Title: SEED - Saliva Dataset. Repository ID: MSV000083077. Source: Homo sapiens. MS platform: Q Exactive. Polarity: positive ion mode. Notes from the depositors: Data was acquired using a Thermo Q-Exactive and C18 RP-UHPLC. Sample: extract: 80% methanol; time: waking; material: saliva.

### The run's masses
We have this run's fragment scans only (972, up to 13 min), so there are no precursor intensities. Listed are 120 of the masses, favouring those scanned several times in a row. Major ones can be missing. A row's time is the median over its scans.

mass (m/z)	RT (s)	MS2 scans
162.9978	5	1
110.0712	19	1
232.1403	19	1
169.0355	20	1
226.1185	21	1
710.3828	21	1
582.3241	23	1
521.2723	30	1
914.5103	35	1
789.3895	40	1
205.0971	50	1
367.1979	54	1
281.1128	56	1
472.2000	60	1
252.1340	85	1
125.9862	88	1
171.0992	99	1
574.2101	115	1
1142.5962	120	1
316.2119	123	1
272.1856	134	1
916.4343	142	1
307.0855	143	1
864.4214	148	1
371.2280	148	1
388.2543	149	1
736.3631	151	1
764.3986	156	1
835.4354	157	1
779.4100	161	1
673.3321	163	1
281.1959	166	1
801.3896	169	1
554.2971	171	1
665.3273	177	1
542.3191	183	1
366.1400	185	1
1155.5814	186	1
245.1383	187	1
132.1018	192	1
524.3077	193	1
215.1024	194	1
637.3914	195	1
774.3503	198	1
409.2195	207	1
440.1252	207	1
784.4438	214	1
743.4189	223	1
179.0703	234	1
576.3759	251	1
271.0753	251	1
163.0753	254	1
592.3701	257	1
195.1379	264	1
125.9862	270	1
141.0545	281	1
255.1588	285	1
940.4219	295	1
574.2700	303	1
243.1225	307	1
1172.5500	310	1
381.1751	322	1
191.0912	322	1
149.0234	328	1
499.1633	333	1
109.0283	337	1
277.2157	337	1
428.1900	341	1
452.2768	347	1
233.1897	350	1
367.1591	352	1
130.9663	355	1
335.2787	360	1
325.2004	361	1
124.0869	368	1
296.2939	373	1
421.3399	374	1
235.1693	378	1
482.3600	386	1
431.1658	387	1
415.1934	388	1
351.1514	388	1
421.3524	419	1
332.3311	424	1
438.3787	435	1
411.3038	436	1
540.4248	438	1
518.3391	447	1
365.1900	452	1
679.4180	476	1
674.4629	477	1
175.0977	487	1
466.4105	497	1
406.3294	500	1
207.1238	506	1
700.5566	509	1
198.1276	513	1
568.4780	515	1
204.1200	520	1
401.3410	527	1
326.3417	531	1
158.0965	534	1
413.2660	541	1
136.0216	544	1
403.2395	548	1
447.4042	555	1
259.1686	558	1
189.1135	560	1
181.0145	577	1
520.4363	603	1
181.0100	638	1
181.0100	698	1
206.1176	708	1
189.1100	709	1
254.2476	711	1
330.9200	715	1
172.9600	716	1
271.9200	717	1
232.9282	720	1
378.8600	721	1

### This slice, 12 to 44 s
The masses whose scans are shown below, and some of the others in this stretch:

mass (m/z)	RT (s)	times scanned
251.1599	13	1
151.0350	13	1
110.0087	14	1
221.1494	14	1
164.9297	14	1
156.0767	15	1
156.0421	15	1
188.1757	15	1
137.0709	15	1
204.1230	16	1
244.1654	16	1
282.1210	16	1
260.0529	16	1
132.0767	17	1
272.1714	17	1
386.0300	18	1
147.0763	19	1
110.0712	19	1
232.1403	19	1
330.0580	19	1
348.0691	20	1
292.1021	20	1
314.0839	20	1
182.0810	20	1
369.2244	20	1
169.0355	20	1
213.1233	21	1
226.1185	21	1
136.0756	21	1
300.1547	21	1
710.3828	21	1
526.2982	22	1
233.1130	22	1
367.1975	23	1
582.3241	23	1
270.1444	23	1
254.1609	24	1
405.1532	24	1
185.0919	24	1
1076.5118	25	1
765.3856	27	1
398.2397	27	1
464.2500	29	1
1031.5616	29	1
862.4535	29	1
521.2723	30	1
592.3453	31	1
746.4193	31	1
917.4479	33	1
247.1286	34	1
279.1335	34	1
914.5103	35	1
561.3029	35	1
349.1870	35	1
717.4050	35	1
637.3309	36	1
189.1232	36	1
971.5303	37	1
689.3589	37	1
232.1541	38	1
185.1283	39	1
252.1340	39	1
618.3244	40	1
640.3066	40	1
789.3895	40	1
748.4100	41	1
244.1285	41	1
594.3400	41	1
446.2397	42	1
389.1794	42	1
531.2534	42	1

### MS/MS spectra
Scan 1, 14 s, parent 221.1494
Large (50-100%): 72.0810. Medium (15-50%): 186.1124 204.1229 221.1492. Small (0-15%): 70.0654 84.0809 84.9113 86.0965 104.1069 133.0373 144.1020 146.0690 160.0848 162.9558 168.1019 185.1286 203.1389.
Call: C9H21N2O4+; most likely C9H20N2O4 as [M+H]+. No structure assigned. Likely class: Organooxygen compounds.
Peaks:
  70.0654 C4H8N+
  72.0810 C4H10N+
  84.0809 C5H10N+
  86.0965 C5H12N+
  144.1020 C7H14NO2+ (C2H7NO2 lost)
  168.1019 C9H14NO2+ (2 H2O + NH3 lost)
  185.1286 C9H17N2O2+ (2 H2O lost)
  186.1124 C9H16NO3+ (H2O + NH3 lost)
  203.1389 C9H19N2O3+ (H2O lost)
  204.1229 C9H18NO4+ (NH3 lost)
  221.1492 C9H21N2O4+ precursor
Chance of each structure for C9H20N2O4 [M+H]+:
  NCCCCNCC(=O)C(O)C(O)CO (in silico), p=0.18
  2-(4-aminobutylamino)oxane-3,4,5-triol, NCCCCNC1OCC(O)C(O)C1O, p=0.07
  none of these, p=0.75

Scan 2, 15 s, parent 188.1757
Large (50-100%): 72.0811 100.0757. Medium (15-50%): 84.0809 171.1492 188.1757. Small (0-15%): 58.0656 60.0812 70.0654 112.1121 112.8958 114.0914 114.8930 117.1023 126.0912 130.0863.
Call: Level 2: N1-Acetylspermidine | C9H21N3O | [M+H]+ | C(CCCN)NCCCNC(C)=O Isomers are not excluded.
Peaks:
  58.0656 C3H8N+
  60.0812 C3H10N+
  70.0654 C4H8N+
  72.0811 C4H10N+
  84.0809 C5H10N+
  100.0757 C5H10NO+ (C4H12N2 lost)
  112.1121 C7H14N+ (C2H8N2O lost)
  114.0914 C6H12NO+ (C3H10N2 lost)
  117.1023 C5H13N2O+ (C4H9N lost)
  171.1492 C9H19N2O+ (NH3 lost)
  188.1757 C9H22N3O+ precursor

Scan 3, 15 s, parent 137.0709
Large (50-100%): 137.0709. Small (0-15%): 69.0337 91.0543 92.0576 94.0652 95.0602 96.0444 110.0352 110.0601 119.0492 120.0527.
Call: Composition C7H9N2O+; not identified further.

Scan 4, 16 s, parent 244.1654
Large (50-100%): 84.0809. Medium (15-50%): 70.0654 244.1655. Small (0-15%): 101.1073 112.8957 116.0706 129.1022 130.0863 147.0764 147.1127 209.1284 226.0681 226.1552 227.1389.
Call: Tentative: Lysylproline (C11H21N3O3, [M+H]+), NCCCCC(N)C(=O)N1CCCC1C(=O)O, or a close isomer.
Peaks:
  70.0654 C4H8N+
  84.0809 C5H10N+
  101.1073 C5H13N2+
  116.0706 C5H10NO2+
  129.1022 C6H13N2O+
  130.0863 C6H12NO2+
  147.1127 C6H15N2O2+ (C5H7NO lost)
  209.1284 C11H17N2O2+ (H2O + NH3 lost)
  226.1552 C11H20N3O2+ (H2O lost)
  227.1389 C11H19N2O3+ (NH3 lost)
  244.1655 C11H22N3O3+ precursor

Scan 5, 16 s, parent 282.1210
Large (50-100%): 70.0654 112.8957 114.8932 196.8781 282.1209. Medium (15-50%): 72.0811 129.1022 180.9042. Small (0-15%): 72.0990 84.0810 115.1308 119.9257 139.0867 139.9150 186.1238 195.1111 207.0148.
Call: Elutes with scan 4, and the two masses fit one molecule, C11H21N3O3, as [M+H]+ there and [M+K]+ here. So this ion is probably C11H21KN3O3+.

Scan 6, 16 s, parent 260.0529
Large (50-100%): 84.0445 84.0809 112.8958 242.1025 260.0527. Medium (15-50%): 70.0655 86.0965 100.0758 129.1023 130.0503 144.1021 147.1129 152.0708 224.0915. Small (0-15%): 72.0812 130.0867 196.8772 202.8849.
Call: Composition C6H15NO8P+; not identified further. A better scan would help confirm this.

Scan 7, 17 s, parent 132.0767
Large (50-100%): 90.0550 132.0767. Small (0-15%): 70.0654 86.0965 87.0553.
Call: [M+H]+ of C4H9N3O2, probably Creatine, CN(CC(=O)O)C(=N)N. Likely class: Carboxylic acids and derivatives.
Peaks:
  90.0550 C3H8NO2+ (CH2N2 lost)
  132.0767 C4H10N3O2+ precursor
Chance of each structure for C4H9N3O2 [M+H]+:
  Creatine, CN(CC(=O)O)C(=N)N, p=0.89
  none of these, p=0.11

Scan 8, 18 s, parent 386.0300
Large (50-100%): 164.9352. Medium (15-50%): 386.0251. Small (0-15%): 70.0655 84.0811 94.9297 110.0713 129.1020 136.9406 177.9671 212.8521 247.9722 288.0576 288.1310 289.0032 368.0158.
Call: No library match. Tentative formulas, best first: C15H14Cl2N3O5+, score 0.17. By mass alone: 110.0713 C5H8N3+, 84.0811 C5H10N+, 70.0655 C4H8N+.

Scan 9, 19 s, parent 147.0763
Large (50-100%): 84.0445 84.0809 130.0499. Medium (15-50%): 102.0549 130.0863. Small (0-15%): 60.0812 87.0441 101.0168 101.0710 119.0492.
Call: [M+H]+ of C5H10N2O3, probably Glutamine, NC(=O)CCC(N)C(=O)O. Likely class: Carboxylic acids and derivatives.
Peaks:
  60.0812 C3H10N+ (C2HNO3 lost)
  84.0445 C4H6NO+ (CH5NO2 lost)
  87.0441 C4H7O2+ (CH4N2O lost)
  102.0549 C4H8NO2+ (CH3NO lost)
  130.0499 C5H8NO3+ (NH3 lost)
Chance of each structure for C5H10N2O3 [M+H]+:
  Glutamine, NC(=O)CCC(N)C(=O)O, p=0.89
  none of these, p=0.11

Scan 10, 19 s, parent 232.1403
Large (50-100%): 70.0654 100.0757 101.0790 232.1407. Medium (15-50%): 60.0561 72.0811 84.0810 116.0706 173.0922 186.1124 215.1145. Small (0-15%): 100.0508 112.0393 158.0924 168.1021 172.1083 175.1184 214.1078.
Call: Elutes with scan 2, and the two masses fit one molecule, C9H21N3O, as [M+H]+ there and [M+2Na-H]+ here. From this scan alone: Tentative composition C8H18N5O3+.
Peaks:
  70.0654 C4H8N+
  72.0811 C4H10N+
  84.0810 C5H10N+
  100.0508 C3H6N3O+
  100.0757 C5H10NO+
  112.0393 C5H6NO2+
  116.0706 C5H10NO2+
  158.0924 C6H12N3O2+ (C2H6N2O lost)
  172.1083 C7H14N3O2+ (CH4N2O lost)
  173.0922 C7H13N2O3+ (CH5N3 lost)
  175.1184 C6H15N4O2+ (C2H3NO lost)
  215.1145 C8H15N4O3+ (NH3 lost)
  232.1407 C8H18N5O3+ precursor

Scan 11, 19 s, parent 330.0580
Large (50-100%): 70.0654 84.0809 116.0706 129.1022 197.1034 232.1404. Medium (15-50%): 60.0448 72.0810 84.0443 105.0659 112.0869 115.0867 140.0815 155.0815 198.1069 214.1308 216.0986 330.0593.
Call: Tentative composition C11H17KNO8+. Another ion of the same compound would help confirm this.

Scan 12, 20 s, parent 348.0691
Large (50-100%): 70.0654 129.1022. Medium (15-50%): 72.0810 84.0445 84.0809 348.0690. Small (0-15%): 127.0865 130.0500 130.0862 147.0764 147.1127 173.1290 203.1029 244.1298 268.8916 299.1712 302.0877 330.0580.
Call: Tentatively adenosine 5'-monophosphate, Nc1ncnc2c1ncn2C1OC(COP(=O)(O)O)C(O)C1O (C10H14N5O7P, [M+H]+). A better scan would help confirm this.
Peaks:
  70.0654 C4H8N+
  72.0810 C4H10N+
  84.0445 C4H6NO+
  84.0809 C5H10N+
  127.0865 C6H11N2O+
  129.1022 C6H13N2O+
  130.0500 C5H8NO3+
  130.0862 C6H12NO2+
  147.0764 C5H11N2O3+
  203.1029 C8H15N2O4+
  348.0690 C10H15N5O7P+ precursor
Chance of each structure for C10H14N5O7P [M+H]+:
  adenosine 5'-monophosphate, Nc1ncnc2c1ncn2C1OC(COP(=O)(O)O)C(O)C1O, p=0.60
  none of these, p=0.40

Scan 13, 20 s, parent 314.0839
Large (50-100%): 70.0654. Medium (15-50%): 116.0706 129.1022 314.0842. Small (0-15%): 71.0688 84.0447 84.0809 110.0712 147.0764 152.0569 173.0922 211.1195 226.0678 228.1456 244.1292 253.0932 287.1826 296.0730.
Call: Composition C11H17NNaO8+; not identified further. Another ion of the same compound would help confirm this.
Peaks:
  70.0654 C4H8N+
  84.0447 C4H6NO+
  84.0809 C5H10N+
  116.0706 C5H10NO2+
  226.0678 C8H13NNaO5+ (C3H4O3 lost)
  296.0730 C11H15NNaO7+ (H2O lost)
  314.0842 C11H17NNaO8+ precursor

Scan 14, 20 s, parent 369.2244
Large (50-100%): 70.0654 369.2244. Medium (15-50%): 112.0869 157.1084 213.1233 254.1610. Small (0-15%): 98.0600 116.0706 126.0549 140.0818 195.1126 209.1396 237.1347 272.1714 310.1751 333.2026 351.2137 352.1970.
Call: Likely H-arg-pro-pro-oh sulfate salt, NC(N)=NCCCC(N)C(=O)N1CCCC1C(=O)N1CCCC1C(=O)O or a close isomer (C16H28N6O4, [M+H]+).
Peaks:
  70.0654 C4H8N+
  98.0600 C5H8NO+
  112.0869 C5H10N3+
  116.0706 C5H10NO2+
  126.0549 C6H8NO2+
  140.0818 C6H10N3O+
  157.1084 C6H13N4O+
  195.1126 C10H15N2O2+
  209.1396 C10H17N4O+
  213.1233 C10H17N2O3+
  237.1347 C11H17N4O2+
  254.1610 C11H20N5O2+
  272.1714 C11H22N5O3+ (C5H7NO lost)
  333.2026 C16H25N6O2+ (2 H2O lost)
  351.2137 C16H27N6O3+ (H2O lost)
  352.1970 C16H26N5O4+ (NH3 lost)
  369.2244 C16H29N6O4+ precursor

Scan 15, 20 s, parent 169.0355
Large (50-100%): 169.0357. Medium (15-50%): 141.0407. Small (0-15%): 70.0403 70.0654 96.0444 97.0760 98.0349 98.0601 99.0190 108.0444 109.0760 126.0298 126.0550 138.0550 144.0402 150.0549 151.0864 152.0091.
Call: [M+H]+ of C5H4N4O3, probably Uric acid, O=c1[nH]c(=O)c2[nH]c(O)nc2[nH]1.
Peaks:
  98.0349 C3H4N3O+ (C2HNO2 lost)
  126.0298 C4H4N3O2+ (HNCO lost)
  141.0407 C4H5N4O2+ (CO lost)
  169.0357 C5H5N4O3+ precursor
Chance of each structure for C5H4N4O3 [M+H]+:
  Uric acid, O=c1[nH]c(=O)c2[nH]c(O)nc2[nH]1, p=0.86
  2,4-dihydro-1H-pyrazolo[4,3-d]pyrimidine-3,5,7-trione, O=c1[nH]c(=O)c2[nH][nH]c(=O)c2[nH]1, p=0.04
  none of these, p=0.10

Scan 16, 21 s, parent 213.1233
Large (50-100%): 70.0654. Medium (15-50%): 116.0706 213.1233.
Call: Likely Pro-Pro, O=C(O)C1CCCN1C(=O)C1CCCN1 or a close isomer (C10H16N2O3, [M+H]+). Likely class: Carboxylic acids and derivatives.
Peaks:
  70.0654 C4H8N+
  116.0706 C5H10NO2+ (C5H7NO lost)
  213.1233 C10H17N2O3+ precursor

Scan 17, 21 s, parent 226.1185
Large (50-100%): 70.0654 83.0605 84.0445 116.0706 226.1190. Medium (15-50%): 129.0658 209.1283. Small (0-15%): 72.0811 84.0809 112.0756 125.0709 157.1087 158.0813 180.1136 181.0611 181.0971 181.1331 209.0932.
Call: C10H16N3O3+; most likely C10H15N3O3 as [M+H]+. No structure assigned. Likely class: Carboxylic acids and derivatives. A better scan would help confirm this.
Peaks:
  70.0654 C4H8N+
  83.0605 C4H7N2+
  84.0445 C4H6NO+
  84.0809 C5H10N+
  112.0756 C6H10NO+
  116.0706 C5H10NO2+
  125.0709 C6H9N2O+
  129.0658 C5H9N2O2+ (C5H7NO lost)
  158.0813 C7H12NO3+ (C3H4N2 lost)
  180.1136 C9H14N3O+ (CH2O2 lost)
  181.0971 C9H13N2O2+ (CH3NO lost)
  226.1190 C10H16N3O3+ precursor
Chance of each structure:
  NC1=NC(C(=O)N2CCCC2C(=O)O)CC1 as [M+H]+ (in silico), p=0.11
  glutaminylproline, NC(=O)CCC(N)C(=O)N1CCCC1C(=O)O as [M+H-H2O]+, p=0.10
  N#CCCC(N)C(=O)N1CCCC1C(=O)O as [M+H]+ (in silico), p=0.05
  none of these, p=0.74

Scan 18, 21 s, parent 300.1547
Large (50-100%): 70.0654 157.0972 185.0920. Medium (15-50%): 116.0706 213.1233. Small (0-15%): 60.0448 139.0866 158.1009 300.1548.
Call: Likely Ser-Pro-Pro, NC(CO)C(=O)N1CCCC1C(=O)N1CCCC1C(=O)O or a close isomer (C13H21N3O5, [M+H]+). Likely class: Polypeptides.
Peaks:
  60.0448 C2H6NO+
  70.0654 C4H8N+
  116.0706 C5H10NO2+
  157.0972 C7H13N2O2+
  185.0920 C8H13N2O3+
  213.1233 C10H17N2O3+ (C3H5NO2 lost)
  300.1548 C13H22N3O5+ precursor

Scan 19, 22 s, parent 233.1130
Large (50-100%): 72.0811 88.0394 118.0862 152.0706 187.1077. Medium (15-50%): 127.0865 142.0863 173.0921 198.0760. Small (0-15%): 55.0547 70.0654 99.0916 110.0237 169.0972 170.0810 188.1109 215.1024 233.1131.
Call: Level 3: related to the [M+H]+ ion of aspartylleucine, CC(C)CC(NC(=O)C(N)CC(=O)O)C(=O)O, with -CH2 (-14.0157 Da). That gives C9H16N2O5 ([M+H]+). Reads as one CH2 fewer (demethylated form or lower homolog). The link is tentative.
Peaks:
  55.0547 C4H7+
  70.0654 C4H8N+
  72.0811 C4H10N+
  88.0394 C3H6NO2+
  99.0916 C5H11N2+
  110.0237 C5H4NO2+
  118.0862 C5H12NO2+
  127.0865 C6H11N2O+
  142.0863 C7H12NO2+ (C2H5NO3 lost)
  152.0706 C8H10NO2+
  169.0972 C8H13N2O2+ (CH2O2 + H2O lost)
  170.0810 C8H12NO3+ (CH5NO2 lost)
  173.0921 C7H13N2O3+ (C2H4O2 lost)
  187.1077 C8H15N2O3+ (CH2O2 lost)
  198.0760 C9H12NO4+ (H2O + NH3 lost)
  215.1024 C9H15N2O4+ (H2O lost)
  233.1131 C9H17N2O5+ precursor

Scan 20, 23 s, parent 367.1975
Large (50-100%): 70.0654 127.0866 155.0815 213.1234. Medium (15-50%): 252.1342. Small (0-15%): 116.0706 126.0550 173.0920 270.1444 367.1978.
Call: [M+H]+ of C17H26N4O5; a weak lead is NCC(=O)N1CCCC1C(=O)N1CCCC1C(=O)N1CCCC1C(=O)O or something close to it. Likely class: Polypeptides.
Peaks:
  70.0654 C4H8N+
  116.0706 C5H10NO2+
  127.0866 C6H11N2O+
  155.0815 C7H11N2O2+
  173.0920 C7H13N2O3+
  213.1234 C10H17N2O3+
  252.1342 C12H18N3O3+
  270.1444 C12H20N3O4+ (C5H7NO lost)
  367.1978 C17H27N4O5+ precursor

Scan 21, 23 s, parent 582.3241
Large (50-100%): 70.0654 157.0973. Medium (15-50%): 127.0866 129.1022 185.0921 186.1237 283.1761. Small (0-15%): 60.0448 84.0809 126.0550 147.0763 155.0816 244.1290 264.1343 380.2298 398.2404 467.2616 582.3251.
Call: C26H44N7O8+; most likely C26H43N7O8 as [M+H]+. No structure assigned. Likely class: Polypeptides.
Peaks:
  60.0448 C2H6NO+
  70.0654 C4H8N+
  84.0809 C5H10N+
  126.0550 C6H8NO2+
  127.0866 C6H11N2O+
  129.1022 C6H13N2O+
  147.0763 C5H11N2O3+
  155.0816 C7H11N2O2+
  157.0973 C7H13N2O2+
  185.0921 C8H13N2O3+
  186.1237 C8H16N3O2+
  244.1290 C10H18N3O4+
  264.1343 C13H18N3O3+
  380.2298 C18H30N5O4+
  398.2404 C18H32N5O5+
  467.2616 C21H35N6O6+
  582.3251 C26H44N7O8+ precursor
Chance of each structure for C26H43N7O8 [M+H]+:
  NCCCCC(NC(=O)CNC(=O)C1CCCN1C(=O)C1CCCN1C(=O)C(N)CO)C(=O)N1CCCC1C(=O)O (in silico), p=0.15
  none of these, p=0.85

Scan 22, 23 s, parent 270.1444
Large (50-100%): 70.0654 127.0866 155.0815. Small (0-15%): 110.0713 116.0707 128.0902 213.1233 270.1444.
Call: Likely Gly-Pro-Pro, NCC(=O)N1CCCC1C(=O)N1CCCC1C(=O)O or a close isomer (C12H19N3O4, [M+H]+). Likely class: Polypeptides.
Peaks:
  70.0654 C4H8N+
  110.0713 C5H8N3+
  116.0707 C5H10NO2+
  127.0866 C6H11N2O+
  155.0815 C7H11N2O2+
  270.1444 C12H20N3O4+ precursor

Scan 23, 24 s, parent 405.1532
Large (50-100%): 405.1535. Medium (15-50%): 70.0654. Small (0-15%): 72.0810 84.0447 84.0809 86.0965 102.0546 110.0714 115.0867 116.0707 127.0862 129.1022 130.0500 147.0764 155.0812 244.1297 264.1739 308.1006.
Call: Elutes with scan 20, and the two masses fit one molecule, C17H26N4O5, as [M+H]+ there and [M+K]+ here. That would make the ion C17H26KN4O5+.
Peaks:
  70.0654 C4H8N+
  72.0810 C4H10N+
  84.0447 C4H6NO+
  84.0809 C5H10N+
  86.0965 C5H12N+
  102.0546 C4H8NO2+
  110.0714 C5H8N3+
  115.0867 C5H11N2O+
  116.0707 C5H10NO2+
  127.0862 C6H11N2O+
  129.1022 C6H13N2O+
  147.0764 C5H11N2O3+
  155.0812 C7H11N2O2+
  244.1297 C10H18N3O4+
  308.1006 C12H19KN3O4+ (C5H7NO lost)
  405.1535 C17H26KN4O5+ precursor

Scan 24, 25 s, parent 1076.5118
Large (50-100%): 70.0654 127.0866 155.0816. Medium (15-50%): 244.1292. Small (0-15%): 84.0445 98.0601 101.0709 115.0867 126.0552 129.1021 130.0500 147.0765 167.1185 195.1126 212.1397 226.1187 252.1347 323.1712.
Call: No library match. Formula: undetermined. By mass alone: 155.0816 C7H11N2O2+, 147.0765 C5H11N2O3+, 127.0866 C6H11N2O+, 126.0552 C6H8NO2+, 115.0867 C5H11N2O+, 101.0709 C4H9N2O+, 98.0601 C5H8NO+, 84.0445 C4H6NO+, 70.0654 C4H8N+.

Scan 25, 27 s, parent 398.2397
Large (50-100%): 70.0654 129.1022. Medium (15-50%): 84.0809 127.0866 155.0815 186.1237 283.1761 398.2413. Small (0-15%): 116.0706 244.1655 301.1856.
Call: C18H32N5O5+; most likely C18H31N5O5 as [M+H]+. No structure assigned. Likely class: Polypeptides.
Peaks:
  70.0654 C4H8N+
  84.0809 C5H10N+
  116.0706 C5H10NO2+
  127.0866 C6H11N2O+
  129.1022 C6H13N2O+
  155.0815 C7H11N2O2+
  186.1237 C8H16N3O2+
  244.1655 C11H22N3O3+
  283.1761 C13H23N4O3+
  398.2413 C18H32N5O5+ precursor
Chance of each structure for C18H31N5O5 [M+H]+:
  NCCCCC(NC(=O)CNC(=O)C1CCCN1)C(=O)N1CCCC1C(=O)O (in silico), p=0.22
  none of these, p=0.78

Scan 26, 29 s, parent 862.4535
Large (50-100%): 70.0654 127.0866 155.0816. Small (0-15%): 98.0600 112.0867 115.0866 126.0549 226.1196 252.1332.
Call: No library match. Formula: undetermined. By mass alone: 155.0816 C7H11N2O2+, 127.0866 C6H11N2O+, 126.0549 C6H8NO2+, 115.0866 C5H11N2O+, 112.0867 C5H10N3+, 98.0600 C5H8NO+, 70.0654 C4H8N+.

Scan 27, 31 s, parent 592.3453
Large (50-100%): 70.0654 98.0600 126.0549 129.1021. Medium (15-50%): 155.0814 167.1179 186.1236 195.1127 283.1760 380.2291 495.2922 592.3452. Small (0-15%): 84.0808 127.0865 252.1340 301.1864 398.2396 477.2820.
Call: C28H46N7O7+; most likely C28H45N7O7 as [M+H]+. No structure assigned.
Peaks:
  70.0654 C4H8N+
  84.0808 C5H10N+
  98.0600 C5H8NO+
  126.0549 C6H8NO2+
  127.0865 C6H11N2O+
  129.1021 C6H13N2O+
  155.0814 C7H11N2O2+
  167.1179 C9H15N2O+
  186.1236 C8H16N3O2+
  195.1127 C10H15N2O2+
  252.1340 C12H18N3O3+
  301.1864 C13H25N4O4+
  380.2291 C18H30N5O4+
  398.2396 C18H32N5O5+
  477.2820 C23H37N6O5+
  495.2922 C23H39N6O6+ (C5H7NO lost)
  592.3452 C28H46N7O7+ precursor
Chance of each structure for C28H45N7O7 [M+H]+:
  NCCCCC(NC(=O)CNC(=O)C1CCCN1C(=O)C1CCCN1C(=O)C1CCCN1)C(=O)N1CCCC1C(=O)O (in silico), p=0.20
  none of these, p=0.80

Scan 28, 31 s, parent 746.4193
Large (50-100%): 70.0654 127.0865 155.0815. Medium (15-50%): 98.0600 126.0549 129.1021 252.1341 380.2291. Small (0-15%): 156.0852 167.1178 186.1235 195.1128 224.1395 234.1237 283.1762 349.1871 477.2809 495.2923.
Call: C35H56N9O9+; most likely C35H55N9O9 as [M+H]+. No structure assigned. Likely class: Polypeptides.
Peaks:
  70.0654 C4H8N+
  98.0600 C5H8NO+
  126.0549 C6H8NO2+
  127.0865 C6H11N2O+
  129.1021 C6H13N2O+
  155.0815 C7H11N2O2+
  167.1178 C9H15N2O+
  186.1235 C8H16N3O2+
  195.1128 C10H15N2O2+
  252.1341 C12H18N3O3+
  495.2923 C23H39N6O6+
Chance of each structure for C35H55N9O9 [M+H]+:
  NCCCCC(NC(=O)CNC(=O)C1CCCN1C(=O)C1CCCN1C(=O)C1CCCN1C(=O)C1CCCN1C(=O)CN)C(=O)N1CCCC1C(=O)O (in silico), p=0.15
  none of these, p=0.85

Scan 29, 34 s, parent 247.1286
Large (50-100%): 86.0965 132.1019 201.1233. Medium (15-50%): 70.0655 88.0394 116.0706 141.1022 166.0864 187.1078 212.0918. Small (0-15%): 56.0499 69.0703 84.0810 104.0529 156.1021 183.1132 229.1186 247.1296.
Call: Neutral formula C10H18N2O5 ([M+H]+); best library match aspartylleucine, SMILES CC(C)CC(NC(=O)C(N)CC(=O)O)C(=O)O. Regioisomers cannot be ruled out by MS2. Compound class: Organic acids and derivatives > Carboxylic acids and derivatives.
Peaks:
  56.0499 C3H6N+
  69.0703 C5H9+
  70.0655 C4H8N+
  84.0810 C5H10N+
  86.0965 C5H12N+
  88.0394 C3H6NO2+
  116.0706 C5H10NO2+
  132.1019 C6H14NO2+
  141.1022 C7H13N2O+
  156.1021 C8H14NO2+ (C2H5NO3 lost)
  166.0864 C9H12NO2+
  183.1132 C9H15N2O2+ (CH2O2 + H2O lost)
  187.1078 C8H15N2O3+ (C2H4O2 lost)
  201.1233 C9H17N2O3+ (CH2O2 lost)
  212.0918 C10H14NO4+ (H2O + NH3 lost)
  229.1186 C10H17N2O4+ (H2O lost)
  247.1296 C10H19N2O5+ precursor

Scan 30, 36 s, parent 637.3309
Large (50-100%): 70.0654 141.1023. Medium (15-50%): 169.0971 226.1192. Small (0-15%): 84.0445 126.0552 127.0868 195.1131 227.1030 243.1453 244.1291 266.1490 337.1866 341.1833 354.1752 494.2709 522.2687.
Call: C28H45N8O9+; most likely C28H44N8O9 as [M+H]+. No structure assigned. Likely class: Polypeptides.
Peaks:
  70.0654 C4H8N+
  84.0445 C4H6NO+
  126.0552 C6H8NO2+
  141.1023 C7H13N2O+
  169.0971 C8H13N2O2+
  195.1131 C10H15N2O2+
  226.1192 C10H16N3O3+
  227.1030 C10H15N2O4+
  243.1453 C10H19N4O3+
  354.1752 C14H28NO9+
Chance of each structure for C28H44N8O9 [M+H]+:
  CC(N)C(=O)N1CCCC1C(=O)N1CCCC1C(=O)NC(C)C(=O)NCC(=O)NC(CCC(N)=O)C(=O)N1CCCC1C(=O)O (in silico), p=0.10
  none of these, p=0.90

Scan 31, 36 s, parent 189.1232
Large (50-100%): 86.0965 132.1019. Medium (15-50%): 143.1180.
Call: C8H17N2O3+; most likely C8H16N2O3 as [M+H]+. No structure assigned. Likely class: Carboxylic acids and derivatives.
Peaks:
  86.0965 C5H12N+
  132.1019 C6H14NO2+ (C2H3NO lost)
  143.1180 C7H15N2O+ (CH2O2 lost)
Chance of each structure for C8H16N2O3 [M+H]+:
  Gly-Ile, CCC(C)C(NC(=O)CN)C(=O)O, p=0.16
  Gly-Leu, CC(C)CC(NC(=O)CN)C(=O)O, p=0.12
  none of these, p=0.72

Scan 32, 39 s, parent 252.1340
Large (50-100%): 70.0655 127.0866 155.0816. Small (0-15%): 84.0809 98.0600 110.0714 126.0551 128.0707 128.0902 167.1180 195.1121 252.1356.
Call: Tentative composition C12H18N3O3+.
Peaks:
  70.0655 C4H8N+
  98.0600 C5H8NO+
  110.0714 C5H8N3+
  126.0551 C6H8NO2+
  127.0866 C6H11N2O+
  155.0816 C7H11N2O2+ (C5H7NO lost)
  195.1121 C10H15N2O2+ (C2H3NO lost)
  252.1356 C12H18N3O3+ precursor

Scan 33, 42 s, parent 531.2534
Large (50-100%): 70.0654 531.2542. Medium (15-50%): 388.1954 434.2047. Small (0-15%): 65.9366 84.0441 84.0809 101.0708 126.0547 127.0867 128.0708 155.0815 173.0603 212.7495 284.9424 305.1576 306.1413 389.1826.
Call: Composition C23H36N6NaO7+; not identified further. Another ion of the same compound would help confirm this.
Peaks:
  70.0654 C4H8N+
  84.0441 C4H6NO+
  84.0809 C5H10N+
  101.0708 C4H9N2O+
  126.0547 C6H8NO2+
  127.0867 C6H11N2O+
  128.0708 C6H10NO2+
  155.0815 C7H11N2O2+
  173.0603 C11H9O2+
  306.1413 C10H20N5O6+
  388.1954 C17H27N5NaO4+
  531.2542 C23H36N6NaO7+ precursor

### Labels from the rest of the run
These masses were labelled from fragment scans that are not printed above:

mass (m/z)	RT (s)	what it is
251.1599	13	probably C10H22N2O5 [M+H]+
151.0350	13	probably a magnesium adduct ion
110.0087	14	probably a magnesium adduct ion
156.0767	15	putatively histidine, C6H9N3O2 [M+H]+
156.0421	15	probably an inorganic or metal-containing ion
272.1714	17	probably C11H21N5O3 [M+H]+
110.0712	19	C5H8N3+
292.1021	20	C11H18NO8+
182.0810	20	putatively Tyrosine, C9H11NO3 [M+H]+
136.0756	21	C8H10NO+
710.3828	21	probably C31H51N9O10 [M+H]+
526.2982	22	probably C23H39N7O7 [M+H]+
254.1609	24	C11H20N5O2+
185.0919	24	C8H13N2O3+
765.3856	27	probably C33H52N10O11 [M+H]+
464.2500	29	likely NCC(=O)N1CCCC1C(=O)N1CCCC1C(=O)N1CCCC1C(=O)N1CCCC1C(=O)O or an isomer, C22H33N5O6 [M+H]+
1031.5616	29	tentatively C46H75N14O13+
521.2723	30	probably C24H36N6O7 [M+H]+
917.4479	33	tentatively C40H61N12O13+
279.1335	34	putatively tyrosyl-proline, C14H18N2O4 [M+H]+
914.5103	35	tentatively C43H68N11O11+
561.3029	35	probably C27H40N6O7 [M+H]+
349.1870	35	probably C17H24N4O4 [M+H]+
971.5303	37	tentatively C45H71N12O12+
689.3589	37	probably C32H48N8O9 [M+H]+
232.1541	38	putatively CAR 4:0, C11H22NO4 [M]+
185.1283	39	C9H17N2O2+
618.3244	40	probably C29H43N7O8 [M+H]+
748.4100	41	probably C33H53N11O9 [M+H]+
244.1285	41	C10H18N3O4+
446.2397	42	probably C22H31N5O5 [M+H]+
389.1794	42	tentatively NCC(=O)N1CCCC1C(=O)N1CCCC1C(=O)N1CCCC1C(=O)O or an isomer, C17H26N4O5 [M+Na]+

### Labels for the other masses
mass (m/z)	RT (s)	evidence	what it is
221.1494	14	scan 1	probably C9H20N2O4 [M+H]+
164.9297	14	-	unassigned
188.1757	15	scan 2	putatively N1-Acetylspermidine, C9H21N3O [M+H]+
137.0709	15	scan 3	probably C7H9N2O+
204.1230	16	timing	probably [M+H-NH3]+ of the molecule that gives 221.1494 (C9H20N2O4)
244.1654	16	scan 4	tentatively Lysylproline or an isomer, C11H21N3O3 [M+H]+
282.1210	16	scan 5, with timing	probably [M+K]+ of the molecule that gives 244.1654 (tentatively Lysylproline or an isomer)
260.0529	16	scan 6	probably C6H15NO8P+
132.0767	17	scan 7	likely Creatine, C4H9N3O2 [M+H]+
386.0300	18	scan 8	unassigned
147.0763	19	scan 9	likely Glutamine, C5H10N2O3 [M+H]+
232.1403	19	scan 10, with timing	tentatively C8H18N5O3+, though it may just be [M+2Na-H]+ of the molecule that gives 188.1757 (putatively N1-Acetylspermidine)
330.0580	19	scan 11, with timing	tentatively C11H17KNO8+, though it may just be [M+H-H2O]+ of the molecule that gives 348.0691 (tentatively adenosine 5'-monophosphate)
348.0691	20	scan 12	tentatively adenosine 5'-monophosphate, C10H14N5O7P [M+H]+
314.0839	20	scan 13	probably C11H17NNaO8+
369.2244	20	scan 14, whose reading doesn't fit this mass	unassigned
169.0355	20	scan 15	likely Uric acid, C5H4N4O3 [M+H]+
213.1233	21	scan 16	likely Pro-Pro or an isomer, C10H16N2O3 [M+H]+
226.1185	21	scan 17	probably C10H15N3O3 [M+H]+
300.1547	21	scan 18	likely Ser-Pro-Pro or an isomer, C13H21N3O5 [M+H]+
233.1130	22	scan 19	probably C9H16N2O5 [M+H]+
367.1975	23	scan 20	tentatively NCC(=O)N1CCCC1C(=O)N1CCCC1C(=O)N1CCCC1C(=O)O or an isomer, C17H26N4O5 [M+H]+
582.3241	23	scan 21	probably C26H43N7O8 [M+H]+
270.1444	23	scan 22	likely Gly-Pro-Pro or an isomer, C12H19N3O4 [M+H]+
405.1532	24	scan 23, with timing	probably [M+K]+ of the molecule that gives 367.1975 (tentatively NCC(=O)N1CCCC1C(=O)N1CCCC1C(=O)N1CCCC1C(=O)O or an isomer)
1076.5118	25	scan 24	unassigned
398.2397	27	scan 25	probably C18H31N5O5 [M+H]+
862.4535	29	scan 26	unassigned
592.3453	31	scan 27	probably C28H45N7O7 [M+H]+
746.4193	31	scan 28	probably C35H55N9O9 [M+H]+
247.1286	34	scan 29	putatively aspartylleucine or an isomer, C10H18N2O5 [M+H]+
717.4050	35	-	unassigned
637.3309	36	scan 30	probably C28H44N8O9 [M+H]+
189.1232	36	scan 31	probably C8H16N2O3 [M+H]+
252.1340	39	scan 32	tentatively C12H18N3O3+
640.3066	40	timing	probably [M+Na]+ of the molecule that gives 618.3244 (C29H43N7O8)
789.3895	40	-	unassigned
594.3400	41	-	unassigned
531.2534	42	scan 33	probably C23H36N6NaO7+

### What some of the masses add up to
- At 14 s, 2 masses probably come from one molecule, C9H20N2O4: 221.1494 [M+H]+ and 204.1230 [M+H-NH3]+.
- At 16 s, 2 masses probably come from one molecule, tentatively Lysylproline or an isomer (C11H21N3O3): 244.1654 [M+H]+ and 282.1210 [M+K]+.
- At 23 s, 2 masses probably come from one molecule, tentatively NCC(=O)N1CCCC1C(=O)N1CCCC1C(=O)N1CCCC1C(=O)O or an isomer (C17H26N4O5): 367.1975 [M+H]+ and 405.1532 [M+K]+.
- At 40 s, 2 masses probably come from one molecule, C29H43N7O8: 618.3244 [M+H]+ and 640.3066 [M+Na]+.